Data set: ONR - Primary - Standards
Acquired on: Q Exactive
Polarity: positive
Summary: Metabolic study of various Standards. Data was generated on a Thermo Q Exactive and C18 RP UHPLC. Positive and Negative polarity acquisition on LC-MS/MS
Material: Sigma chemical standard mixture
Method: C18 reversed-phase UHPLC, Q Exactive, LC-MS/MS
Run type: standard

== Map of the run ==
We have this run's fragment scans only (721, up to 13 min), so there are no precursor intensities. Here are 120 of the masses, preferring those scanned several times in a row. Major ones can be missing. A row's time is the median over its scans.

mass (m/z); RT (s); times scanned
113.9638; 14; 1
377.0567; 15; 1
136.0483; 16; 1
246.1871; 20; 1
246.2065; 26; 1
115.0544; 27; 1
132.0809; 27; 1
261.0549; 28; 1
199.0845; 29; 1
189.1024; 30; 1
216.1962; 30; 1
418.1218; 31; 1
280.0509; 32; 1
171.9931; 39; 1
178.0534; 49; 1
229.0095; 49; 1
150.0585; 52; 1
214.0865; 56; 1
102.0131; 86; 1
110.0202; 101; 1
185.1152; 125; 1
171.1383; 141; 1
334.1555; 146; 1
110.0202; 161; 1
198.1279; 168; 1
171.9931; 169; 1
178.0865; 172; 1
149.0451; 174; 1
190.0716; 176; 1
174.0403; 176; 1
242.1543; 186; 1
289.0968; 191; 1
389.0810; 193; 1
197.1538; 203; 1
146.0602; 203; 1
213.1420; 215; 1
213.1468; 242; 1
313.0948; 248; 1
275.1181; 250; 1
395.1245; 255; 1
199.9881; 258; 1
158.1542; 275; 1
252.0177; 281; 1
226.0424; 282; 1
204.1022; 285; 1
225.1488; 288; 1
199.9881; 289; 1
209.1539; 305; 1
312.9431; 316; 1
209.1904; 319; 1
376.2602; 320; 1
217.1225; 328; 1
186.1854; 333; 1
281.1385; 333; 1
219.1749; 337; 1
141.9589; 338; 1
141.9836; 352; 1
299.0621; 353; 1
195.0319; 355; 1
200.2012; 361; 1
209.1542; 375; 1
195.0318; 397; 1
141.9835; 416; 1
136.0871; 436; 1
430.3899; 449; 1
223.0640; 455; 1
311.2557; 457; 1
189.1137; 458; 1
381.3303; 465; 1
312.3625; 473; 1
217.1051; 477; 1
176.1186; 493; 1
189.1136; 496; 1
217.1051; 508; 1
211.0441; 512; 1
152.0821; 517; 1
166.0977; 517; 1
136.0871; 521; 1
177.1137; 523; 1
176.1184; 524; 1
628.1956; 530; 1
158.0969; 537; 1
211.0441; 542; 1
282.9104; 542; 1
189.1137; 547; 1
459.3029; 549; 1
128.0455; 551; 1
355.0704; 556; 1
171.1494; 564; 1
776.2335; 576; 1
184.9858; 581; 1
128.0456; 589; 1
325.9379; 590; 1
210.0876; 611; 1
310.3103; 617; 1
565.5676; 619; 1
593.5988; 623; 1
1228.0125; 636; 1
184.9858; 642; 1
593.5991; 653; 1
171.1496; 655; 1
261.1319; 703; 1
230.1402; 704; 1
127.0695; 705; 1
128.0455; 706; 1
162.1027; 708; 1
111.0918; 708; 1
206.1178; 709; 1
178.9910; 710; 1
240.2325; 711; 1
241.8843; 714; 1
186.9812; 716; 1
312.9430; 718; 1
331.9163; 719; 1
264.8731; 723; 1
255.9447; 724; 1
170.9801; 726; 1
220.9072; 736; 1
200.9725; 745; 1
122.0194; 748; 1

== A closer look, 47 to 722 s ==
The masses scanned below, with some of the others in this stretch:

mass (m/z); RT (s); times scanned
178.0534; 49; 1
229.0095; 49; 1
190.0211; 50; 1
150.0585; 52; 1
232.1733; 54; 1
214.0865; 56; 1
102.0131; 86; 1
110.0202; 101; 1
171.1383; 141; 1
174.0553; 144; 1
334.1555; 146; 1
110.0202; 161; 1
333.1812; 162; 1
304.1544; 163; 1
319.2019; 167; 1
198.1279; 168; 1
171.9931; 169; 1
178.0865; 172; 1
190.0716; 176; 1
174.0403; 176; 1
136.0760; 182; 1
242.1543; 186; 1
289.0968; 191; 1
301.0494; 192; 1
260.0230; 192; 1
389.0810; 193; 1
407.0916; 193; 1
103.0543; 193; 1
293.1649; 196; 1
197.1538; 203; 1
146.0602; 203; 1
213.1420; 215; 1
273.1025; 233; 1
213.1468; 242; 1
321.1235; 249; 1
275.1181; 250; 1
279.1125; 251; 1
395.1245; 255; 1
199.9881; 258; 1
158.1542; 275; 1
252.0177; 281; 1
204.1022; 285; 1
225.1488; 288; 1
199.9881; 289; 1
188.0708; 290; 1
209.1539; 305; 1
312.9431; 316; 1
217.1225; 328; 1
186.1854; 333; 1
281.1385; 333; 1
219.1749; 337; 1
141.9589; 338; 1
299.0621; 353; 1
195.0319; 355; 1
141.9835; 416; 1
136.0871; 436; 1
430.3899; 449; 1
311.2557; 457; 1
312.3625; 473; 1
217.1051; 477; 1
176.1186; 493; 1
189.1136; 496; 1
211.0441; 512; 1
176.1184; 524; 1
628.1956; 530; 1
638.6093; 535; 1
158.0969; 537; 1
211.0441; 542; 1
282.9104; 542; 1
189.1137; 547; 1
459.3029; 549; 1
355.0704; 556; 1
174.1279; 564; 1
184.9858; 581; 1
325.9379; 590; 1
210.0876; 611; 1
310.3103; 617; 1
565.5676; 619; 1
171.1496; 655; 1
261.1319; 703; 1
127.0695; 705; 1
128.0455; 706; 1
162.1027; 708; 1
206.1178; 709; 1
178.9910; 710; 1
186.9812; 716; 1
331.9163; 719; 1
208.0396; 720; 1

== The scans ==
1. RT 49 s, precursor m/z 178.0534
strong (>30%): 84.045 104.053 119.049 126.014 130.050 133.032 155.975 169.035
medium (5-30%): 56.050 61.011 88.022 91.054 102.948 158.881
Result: N-formyl-l-methionine, CSCCC(NC=O)C(=O)O or a close isomer (C6H11NO3S, [M+H]+). Confidence 0.94. Likely class: Carboxylic acids and derivatives.
Candidates for C6H11NO3S [M+H]+, with the chance of each:
- N-formyl-l-methionine, CSCCC(NC=O)C(=O)O 43%
- not listed 57%
Annotated peaks:
- 56.050 C3H6N+ (C3H6O3S lost)
- 61.011 C2H5S+ (C4H7NO3 lost)
- 84.045 C4H6NO+ (C2H6O2S lost)
- 88.022 C3H6NS+ (C3H6O3 lost)
- 104.053 C4H10NS+ (C2H2O3 lost)
- 126.014 C6H6OS+•
- 130.050 C5H8NO3+ (CH4S lost)
- 133.032 C5H9O2S+ (CH3NO lost)

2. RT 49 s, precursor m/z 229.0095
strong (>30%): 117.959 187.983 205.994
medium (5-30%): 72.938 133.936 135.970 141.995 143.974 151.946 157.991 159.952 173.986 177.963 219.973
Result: Reads as inorganic or metal-containing ion. Confidence 0.65.

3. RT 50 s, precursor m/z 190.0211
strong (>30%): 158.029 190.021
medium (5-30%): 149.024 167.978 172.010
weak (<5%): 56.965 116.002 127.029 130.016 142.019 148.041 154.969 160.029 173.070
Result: Neutral losses: H2O to 172.010, CH4S to 142.019.

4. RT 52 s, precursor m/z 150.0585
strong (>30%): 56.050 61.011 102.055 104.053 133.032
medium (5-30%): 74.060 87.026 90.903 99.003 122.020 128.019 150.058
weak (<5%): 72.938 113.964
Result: Methionine, C5H11NO2S, [M+H]+, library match (level 2). SMILES CSCCC(N)C(=O)O.
Annotated peaks:
- 56.050 C3H6N+ (C2H6O2S lost)
- 61.011 C2H5S+ (C3H7NO2 lost)
- 74.060 C3H8NO+ (C2H4OS lost)
- 87.026 C4H7S+ (CH5NO2 lost)
- 102.055 C4H8NO2+ (CH4S lost)
- 104.053 C4H10NS+ (CH2O2 lost)
- 133.032 C5H9O2S+ (NH3 lost)
- 150.058 C5H12NO2S+ precursor

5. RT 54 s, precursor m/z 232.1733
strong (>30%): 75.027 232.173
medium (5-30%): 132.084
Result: Likely formula C12H25NOS ([M+H]+, ion C12H26NOS+). Confidence 0.85.
Candidates for C12H25NOS [M+H]+, with the chance of each:
- CSCCN1C(C)(C)CC(O)CC1(C)C (in silico) 15%
- not listed 85%
Annotated peaks:
- 75.027 C3H7S+ (C9H19NO lost)
- 132.084 C6H14NS+ (C6H12O lost)
- 232.173 C12H26NOS+ precursor

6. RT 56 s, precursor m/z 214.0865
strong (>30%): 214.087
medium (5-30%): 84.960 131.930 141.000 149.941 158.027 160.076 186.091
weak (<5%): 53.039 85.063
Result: Neutral losses: CO to 186.091.

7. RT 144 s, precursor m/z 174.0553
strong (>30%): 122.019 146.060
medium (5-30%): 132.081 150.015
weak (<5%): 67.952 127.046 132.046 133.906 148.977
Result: Likely formula C10H7NO2 ([M+H]+, ion C10H8NO2+). Confidence 0.95.
Candidates for C10H7NO2 [M+H]+, with the chance of each:
- 2-quinolinecarboxylic acid, O=C(O)c1ccc2ccccc2n1 47%
- not listed 53%
Annotated peaks:
- 146.060 C9H8NO+ (CO lost)

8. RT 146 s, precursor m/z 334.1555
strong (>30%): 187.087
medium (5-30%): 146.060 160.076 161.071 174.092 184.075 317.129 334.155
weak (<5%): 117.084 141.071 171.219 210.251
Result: Tentatively Oc1ccc2[nH]cc(CC3NCCc4c3[nH]c3ccc(O)cc43)c2c1 (C20H19N3O2, [M+H]+). Confidence 0.55.
Candidates for C20H19N3O2 [M+H]+, with the chance of each:
- Oc1ccc2[nH]cc(CC3NCCc4c3[nH]c3ccc(O)cc43)c2c1 55%
- not listed 45%
Annotated peaks:
- 146.060 C9H8NO+ (C11H12N2O lost)
- 160.076 C10H10NO+ (C10H10N2O lost)
- 161.071 C9H9N2O+ (C11H11NO lost)
- 174.092 C11H12NO+ (C9H8N2O lost)
- 184.075 C12H10NO+ (C8H10N2O lost)
- 187.087 C11H11N2O+ (C9H9NO lost)
- 317.129 C20H17N2O2+ (NH3 lost)
- 334.155 C20H20N3O2+ precursor

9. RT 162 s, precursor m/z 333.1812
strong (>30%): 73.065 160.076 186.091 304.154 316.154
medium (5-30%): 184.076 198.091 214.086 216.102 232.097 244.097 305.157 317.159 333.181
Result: Best ion formula, uncertain: C18H25N2O4+. Confidence 0.81.
Annotated peaks:
- 73.065 C4H9O+
- 160.076 C10H10NO+ (C8H15NO3 lost)
- 184.076 C12H10NO+ (C6H15NO3 lost)
- 186.091 C12H12NO+ (C6H13NO3 lost)
- 198.091 C13H12NO+ (C5H13NO3 lost)
- 214.086 C13H12NO2+ (C5H13NO2 lost)
- 216.102 C13H14NO2+ (C5H11NO2 lost)
- 232.097 C13H14NO3+ (C5H11NO lost)
- 244.097 C14H14NO3+ (C4H11NO lost)
- 304.154 C17H22NO4+ (CH3N lost)
- 316.154 C18H22NO4+ (NH3 lost)
- 333.181 C18H25N2O4+ precursor

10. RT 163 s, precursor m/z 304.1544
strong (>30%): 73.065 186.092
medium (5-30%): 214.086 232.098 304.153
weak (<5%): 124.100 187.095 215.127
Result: Best ion formula, uncertain: C17H22NO4+. Confidence 0.89.
Annotated peaks:
- 73.065 C4H9O+
- 186.092 C12H12NO+ (C5H10O3 lost)
- 214.086 C13H12NO2+ (C4H10O2 lost)
- 232.098 C13H14NO3+ (C4H8O lost)
- 304.153 C17H22NO4+ precursor

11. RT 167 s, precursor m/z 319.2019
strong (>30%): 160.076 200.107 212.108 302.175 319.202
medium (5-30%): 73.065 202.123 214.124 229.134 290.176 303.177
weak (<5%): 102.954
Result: Likely formula C18H26N2O3 ([M+H]+, ion C18H27N2O3+). Confidence 0.91. Likely class: Harmala alkaloids.
Annotated peaks:
- 73.065 C4H9O+
- 160.076 C10H10NO+ (C8H17NO2 lost)
- 200.107 C13H14NO+ (C5H13NO2 lost)
- 202.123 C13H16NO+ (C5H11NO2 lost)
- 229.134 C14H17N2O+ (C4H10O2 lost)
- 290.176 C17H24NO3+ (CH3N lost)
- 302.175 C18H24NO3+ (NH3 lost)
- 319.202 C18H27N2O3+ precursor

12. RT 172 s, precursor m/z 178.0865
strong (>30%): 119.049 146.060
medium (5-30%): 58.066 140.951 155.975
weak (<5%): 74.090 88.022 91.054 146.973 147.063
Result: Composition C10H12NO2+; not identified further. Confidence 0.99.
Annotated peaks:
- 58.066 C3H8N+ (C7H4O2 lost)
- 91.054 C7H7+ (C3H5NO2 lost)
- 119.049 C8H7O+ (C2H5NO lost)
- 146.060 C9H8NO+ (CH4O lost)

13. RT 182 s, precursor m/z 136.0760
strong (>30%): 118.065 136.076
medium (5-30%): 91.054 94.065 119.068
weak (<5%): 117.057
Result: Composition C8H10NO+; not identified further. Confidence 1.00.
Annotated peaks:
- 91.054 C7H7+ (CH3NO lost)
- 94.065 C6H8N+ (C2H2O lost)
- 118.065 C8H8N+ (H2O lost)
- 136.076 C8H10NO+ precursor

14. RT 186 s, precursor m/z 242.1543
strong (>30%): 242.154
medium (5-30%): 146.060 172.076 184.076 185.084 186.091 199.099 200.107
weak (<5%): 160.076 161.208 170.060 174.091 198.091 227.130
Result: Level 4: C16H20NO+.
Annotated peaks:
- 146.060 C9H8NO+ (C7H12 lost)
- 160.076 C10H10NO+ (C6H10 lost)
- 170.060 C11H8NO+ (C5H12 lost)
- 172.076 C11H10NO+ (C5H10 lost)
- 174.091 C11H12NO+ (C5H8 lost)
- 184.076 C12H10NO+ (C4H10 lost)
- 185.084 C12H11NO+•
- 186.091 C12H12NO+ (C4H8 lost)
- 198.091 C13H12NO+ (C3H8 lost)
- 199.099 C13H13NO+•
- 200.107 C13H14NO+ (C3H6 lost)
- 242.154 C16H20NO+ precursor

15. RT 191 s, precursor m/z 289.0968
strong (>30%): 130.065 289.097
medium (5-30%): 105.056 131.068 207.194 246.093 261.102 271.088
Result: Likely formula C18H12N2O2 ([M+H]+, ion C18H13N2O2+). Confidence 0.82.
Annotated peaks:
- 130.065 C9H8N+ (C9H5NO2 lost)
- 246.093 C17H12NO+ (HNCO lost)
- 261.102 C17H13N2O+ (CO lost)
- 271.088 C18H11N2O+ (H2O lost)
- 289.097 C18H13N2O2+ precursor

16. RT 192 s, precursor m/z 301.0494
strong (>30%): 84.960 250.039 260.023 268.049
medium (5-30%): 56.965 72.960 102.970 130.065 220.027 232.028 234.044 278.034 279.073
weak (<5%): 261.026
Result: Probably not a sample metabolite as such: calcium adduct ion, CaC13H13N2O4+. Confidence 0.71.

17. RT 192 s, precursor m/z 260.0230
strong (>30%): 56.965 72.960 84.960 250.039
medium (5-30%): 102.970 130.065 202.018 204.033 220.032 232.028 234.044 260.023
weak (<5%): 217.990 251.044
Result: Probably not a sample metabolite as such: calcium adduct ion, CaC11H10NO4+. Confidence 0.79.

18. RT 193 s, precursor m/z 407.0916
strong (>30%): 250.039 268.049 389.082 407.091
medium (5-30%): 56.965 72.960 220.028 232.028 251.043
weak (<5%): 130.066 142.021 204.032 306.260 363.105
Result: Not annotated.

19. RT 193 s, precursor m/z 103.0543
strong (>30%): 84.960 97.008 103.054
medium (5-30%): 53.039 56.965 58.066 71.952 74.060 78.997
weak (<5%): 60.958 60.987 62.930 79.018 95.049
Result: Best ion formula, uncertain: C8H7+. This spectrum alone may not be enough to confirm it. Much of the strong signal is not assigned to this ion.

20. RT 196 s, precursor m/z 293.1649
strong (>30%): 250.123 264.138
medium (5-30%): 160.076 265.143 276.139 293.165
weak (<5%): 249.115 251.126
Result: Composition C19H21N2O+; not identified further. Confidence 1.00.
Annotated peaks:
- 160.076 C10H10NO+ (C9H11N lost)
- 250.123 C17H16NO+ (C2H5N lost)
- 264.138 C18H18NO+ (CH3N lost)
- 276.139 C19H18NO+ (NH3 lost)
- 293.165 C19H21N2O+ precursor

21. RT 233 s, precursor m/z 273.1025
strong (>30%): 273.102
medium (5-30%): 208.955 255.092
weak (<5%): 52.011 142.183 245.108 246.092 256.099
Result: Composition C18H13N2O+; not identified further. Confidence 0.94.
Annotated peaks:
- 245.108 C17H13N2+ (CO lost)
- 246.092 C17H12NO+ (HCN lost)
- 255.092 C18H11N2+ (H2O lost)
- 256.099 C18H12N2+•
- 273.102 C18H13N2O+ precursor

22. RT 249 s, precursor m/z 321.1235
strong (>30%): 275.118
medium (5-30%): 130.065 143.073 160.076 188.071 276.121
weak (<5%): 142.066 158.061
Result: Likely formula C19H16N2O3 ([M+H]+, ion C19H17N2O3+). Confidence 0.97. Likely class: Indoles and derivatives.
Annotated peaks:
- 130.065 C9H8N+ (C10H9NO3 lost)
- 143.073 C10H9N+•
- 158.061 C10H8NO+ (C9H9NO2 lost)
- 160.076 C10H10NO+ (C9H7NO2 lost)
- 188.071 C11H10NO2+ (C8H7NO lost)
- 275.118 C18H15N2O+ (CH2O2 lost)

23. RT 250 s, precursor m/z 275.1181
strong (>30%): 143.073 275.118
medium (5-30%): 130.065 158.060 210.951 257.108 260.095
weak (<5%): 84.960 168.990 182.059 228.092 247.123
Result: Composition C18H15N2O+; not identified further. Confidence 0.98.
Annotated peaks:
- 130.065 C9H8N+ (C9H7NO lost)
- 143.073 C10H9N+•
- 158.060 C10H8NO+ (C8H7N lost)
- 247.123 C17H15N2+ (CO lost)
- 257.108 C18H13N2+ (H2O lost)
- 260.095 C17H12N2O+•
- 275.118 C18H15N2O+ precursor

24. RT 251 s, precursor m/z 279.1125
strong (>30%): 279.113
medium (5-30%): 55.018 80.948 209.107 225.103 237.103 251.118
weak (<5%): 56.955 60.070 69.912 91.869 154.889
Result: Neutral losses: CO to 251.118, C2H2O to 237.103.

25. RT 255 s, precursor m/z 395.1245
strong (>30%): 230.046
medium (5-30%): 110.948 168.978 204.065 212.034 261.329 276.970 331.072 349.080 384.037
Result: Likely formula C21H18N2O6 ([M+H]+, ion C21H19N2O6+). Confidence 0.95. Likely class: Benzene and substituted derivatives.
Annotated peaks:
- 204.065 C11H10NO3+ (C10H9NO3 lost)
- 230.046 C12H8NO4+ (C9H11NO2 lost)
- 331.072 C19H11N2O4+

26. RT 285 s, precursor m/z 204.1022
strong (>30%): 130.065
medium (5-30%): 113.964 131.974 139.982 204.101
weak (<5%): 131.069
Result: Tentatively Ethyl 3-indoleacetate, CCOC(=O)Cc1c[nH]c2ccccc12 (C12H13NO2, [M+H]+). Confidence 0.53. Likely class: Indoles and derivatives.
Candidates for C12H13NO2 [M+H]+, with the chance of each:
- Ethyl 3-indoleacetate, CCOC(=O)Cc1c[nH]c2ccccc12 53%
- not listed 47%
Annotated peaks:
- 130.065 C9H8N+ (C3H6O2 lost)
- 204.101 C12H14NO2+ precursor

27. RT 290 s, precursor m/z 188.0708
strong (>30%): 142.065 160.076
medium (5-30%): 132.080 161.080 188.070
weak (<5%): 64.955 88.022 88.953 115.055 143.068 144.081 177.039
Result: Composition C11H10NO2+; not identified further. Confidence 1.00.
Annotated peaks:
- 132.080 C9H10N+ (C2O2 lost)
- 142.065 C10H8N+ (CH2O2 lost)
- 144.081 C10H10N+ (CO2 lost)
- 160.076 C10H10NO+ (CO lost)
- 188.070 C11H10NO2+ precursor

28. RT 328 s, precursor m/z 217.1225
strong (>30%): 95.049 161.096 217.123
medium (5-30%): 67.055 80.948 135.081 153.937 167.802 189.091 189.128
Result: Composition C14H17O2+; not identified further. Confidence 1.00.
Annotated peaks:
- 67.055 C5H7+ (C9H10O2 lost)
- 95.049 C6H7O+ (C8H10O lost)
- 135.081 C9H11O+ (C5H6O lost)
- 161.096 C11H13O+ (C3H4O lost)
- 189.091 C12H13O2+ (C2H4 lost)
- 189.128 C13H17O+ (CO lost)
- 217.123 C14H17O2+ precursor

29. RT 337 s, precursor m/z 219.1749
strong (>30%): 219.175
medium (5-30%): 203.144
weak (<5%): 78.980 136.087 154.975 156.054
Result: Composition C15H23O+; not identified further. Confidence 0.97.
Annotated peaks:
- 203.144 C14H19O+ (CH4 lost)
- 219.175 C15H23O+ precursor

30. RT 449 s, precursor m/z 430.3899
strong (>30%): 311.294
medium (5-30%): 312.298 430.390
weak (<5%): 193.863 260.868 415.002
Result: Composition C25H52NO4+; not identified further. Confidence 0.98.
Annotated peaks:
- 311.294 C20H39O2+ (C5H13NO2 lost)
- 430.390 C25H52NO4+ precursor

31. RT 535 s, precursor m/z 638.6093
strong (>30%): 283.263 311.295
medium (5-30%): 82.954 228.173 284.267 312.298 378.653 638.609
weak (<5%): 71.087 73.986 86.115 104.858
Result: Composition C40H80NO4+; not identified further. Confidence 0.95.
Annotated peaks:
- 283.263 C18H35O2+
- 311.295 C20H39O2+
- 638.609 C40H80NO4+ precursor

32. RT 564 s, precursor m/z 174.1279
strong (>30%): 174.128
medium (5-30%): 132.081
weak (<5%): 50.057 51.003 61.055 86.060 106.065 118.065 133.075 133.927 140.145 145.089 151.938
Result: Likely formula C12H15N ([M+H]+, ion C12H16N+). Confidence 0.96.
Candidates for C12H15N [M+H]+, with the chance of each:
- 2,2,4-Trimethyl-1,2-dihydroquinoline, CC1=CC(C)(C)Nc2ccccc21 43%
- 2-prop-2-enyl-1,2,3,4-tetrahydroquinoline, C=CCC1CCc2ccccc2N1 3%
- not listed 54%
Annotated peaks:
- 106.065 C7H8N+ (C5H8 lost)
- 118.065 C8H8N+ (C4H8 lost)
- 132.081 C9H10N+ (C3H6 lost)
- 145.089 C10H11N+•
- 174.128 C12H16N+ precursor

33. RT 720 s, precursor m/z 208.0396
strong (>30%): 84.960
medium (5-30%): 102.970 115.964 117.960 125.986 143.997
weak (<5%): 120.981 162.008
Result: Probably not a sample metabolite as such: calcium adduct ion, CaC7H10N3O2+. Confidence 0.80.

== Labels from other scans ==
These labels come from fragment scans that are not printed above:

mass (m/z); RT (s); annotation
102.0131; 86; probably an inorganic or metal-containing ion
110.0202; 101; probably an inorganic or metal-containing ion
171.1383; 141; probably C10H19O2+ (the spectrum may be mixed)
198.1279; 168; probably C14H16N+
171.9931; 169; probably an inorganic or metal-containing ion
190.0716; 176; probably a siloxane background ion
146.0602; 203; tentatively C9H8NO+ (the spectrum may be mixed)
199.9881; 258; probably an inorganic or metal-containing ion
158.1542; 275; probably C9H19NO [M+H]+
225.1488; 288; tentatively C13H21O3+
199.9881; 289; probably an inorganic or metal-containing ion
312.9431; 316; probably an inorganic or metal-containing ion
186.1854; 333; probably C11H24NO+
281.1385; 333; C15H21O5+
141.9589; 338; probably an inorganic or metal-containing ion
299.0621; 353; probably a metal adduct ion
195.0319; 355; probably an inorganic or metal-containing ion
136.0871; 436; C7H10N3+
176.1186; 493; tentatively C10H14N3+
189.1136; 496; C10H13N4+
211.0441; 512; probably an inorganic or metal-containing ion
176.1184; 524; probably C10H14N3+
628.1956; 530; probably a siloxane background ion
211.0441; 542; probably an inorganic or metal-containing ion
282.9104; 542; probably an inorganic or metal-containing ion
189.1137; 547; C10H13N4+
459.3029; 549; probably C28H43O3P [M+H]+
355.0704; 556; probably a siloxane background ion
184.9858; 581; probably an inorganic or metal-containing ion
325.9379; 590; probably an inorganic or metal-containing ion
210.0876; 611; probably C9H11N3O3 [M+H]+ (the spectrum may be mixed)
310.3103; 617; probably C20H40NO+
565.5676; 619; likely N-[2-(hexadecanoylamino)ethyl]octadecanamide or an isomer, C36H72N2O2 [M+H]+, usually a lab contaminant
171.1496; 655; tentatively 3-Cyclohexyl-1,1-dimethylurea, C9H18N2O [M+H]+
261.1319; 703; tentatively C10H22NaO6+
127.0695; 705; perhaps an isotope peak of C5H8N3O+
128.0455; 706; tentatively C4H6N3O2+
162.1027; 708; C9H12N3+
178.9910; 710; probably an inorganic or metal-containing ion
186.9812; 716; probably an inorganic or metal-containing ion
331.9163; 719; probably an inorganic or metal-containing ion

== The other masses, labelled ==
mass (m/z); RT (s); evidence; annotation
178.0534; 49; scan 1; N-formyl-l-methionine or an isomer, C6H11NO3S [M+H]+
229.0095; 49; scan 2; probably an inorganic or metal-containing ion
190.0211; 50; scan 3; no label
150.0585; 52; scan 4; putatively Methionine, C5H11NO2S [M+H]+
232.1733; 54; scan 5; probably C12H25NOS [M+H]+
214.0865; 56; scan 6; no label
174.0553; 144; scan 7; probably C10H7NO2 [M+H]+
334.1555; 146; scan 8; tentatively Oc1ccc2[nH]cc(CC3NCCc4c3[nH]c3ccc(O)cc43)c2c1, C20H19N3O2 [M+H]+
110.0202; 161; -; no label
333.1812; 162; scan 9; tentatively C18H25N2O4+
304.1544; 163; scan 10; tentatively C17H22NO4+
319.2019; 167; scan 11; probably C18H26N2O3 [M+H]+
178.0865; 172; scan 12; C10H12NO2+
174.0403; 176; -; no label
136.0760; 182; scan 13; C8H10NO+
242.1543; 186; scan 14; C16H20NO+
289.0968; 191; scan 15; probably C18H12N2O2 [M+H]+
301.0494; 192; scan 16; probably a calcium adduct ion
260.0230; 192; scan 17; probably a calcium adduct ion
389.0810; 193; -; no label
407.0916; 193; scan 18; no label
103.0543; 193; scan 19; tentatively C8H7+ (the spectrum may be mixed)
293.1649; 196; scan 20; C19H21N2O+
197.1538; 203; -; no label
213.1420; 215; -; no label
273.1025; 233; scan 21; C18H13N2O+
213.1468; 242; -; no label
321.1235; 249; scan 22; probably C19H16N2O3 [M+H]+
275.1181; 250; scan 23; C18H15N2O+
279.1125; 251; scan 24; no label
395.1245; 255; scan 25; probably C21H18N2O6 [M+H]+
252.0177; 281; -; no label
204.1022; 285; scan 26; tentatively Ethyl 3-indoleacetate, C12H13NO2 [M+H]+
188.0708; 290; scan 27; C11H10NO2+
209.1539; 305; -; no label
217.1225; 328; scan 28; C14H17O2+
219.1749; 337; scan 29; C15H23O+
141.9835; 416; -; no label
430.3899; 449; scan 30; C25H52NO4+
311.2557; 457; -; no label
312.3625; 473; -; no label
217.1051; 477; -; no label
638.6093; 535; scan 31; C40H80NO4+
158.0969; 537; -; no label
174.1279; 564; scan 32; probably C12H15N [M+H]+
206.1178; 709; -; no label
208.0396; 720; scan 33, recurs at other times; probably a calcium adduct ion (perhaps background, or a peak's tail)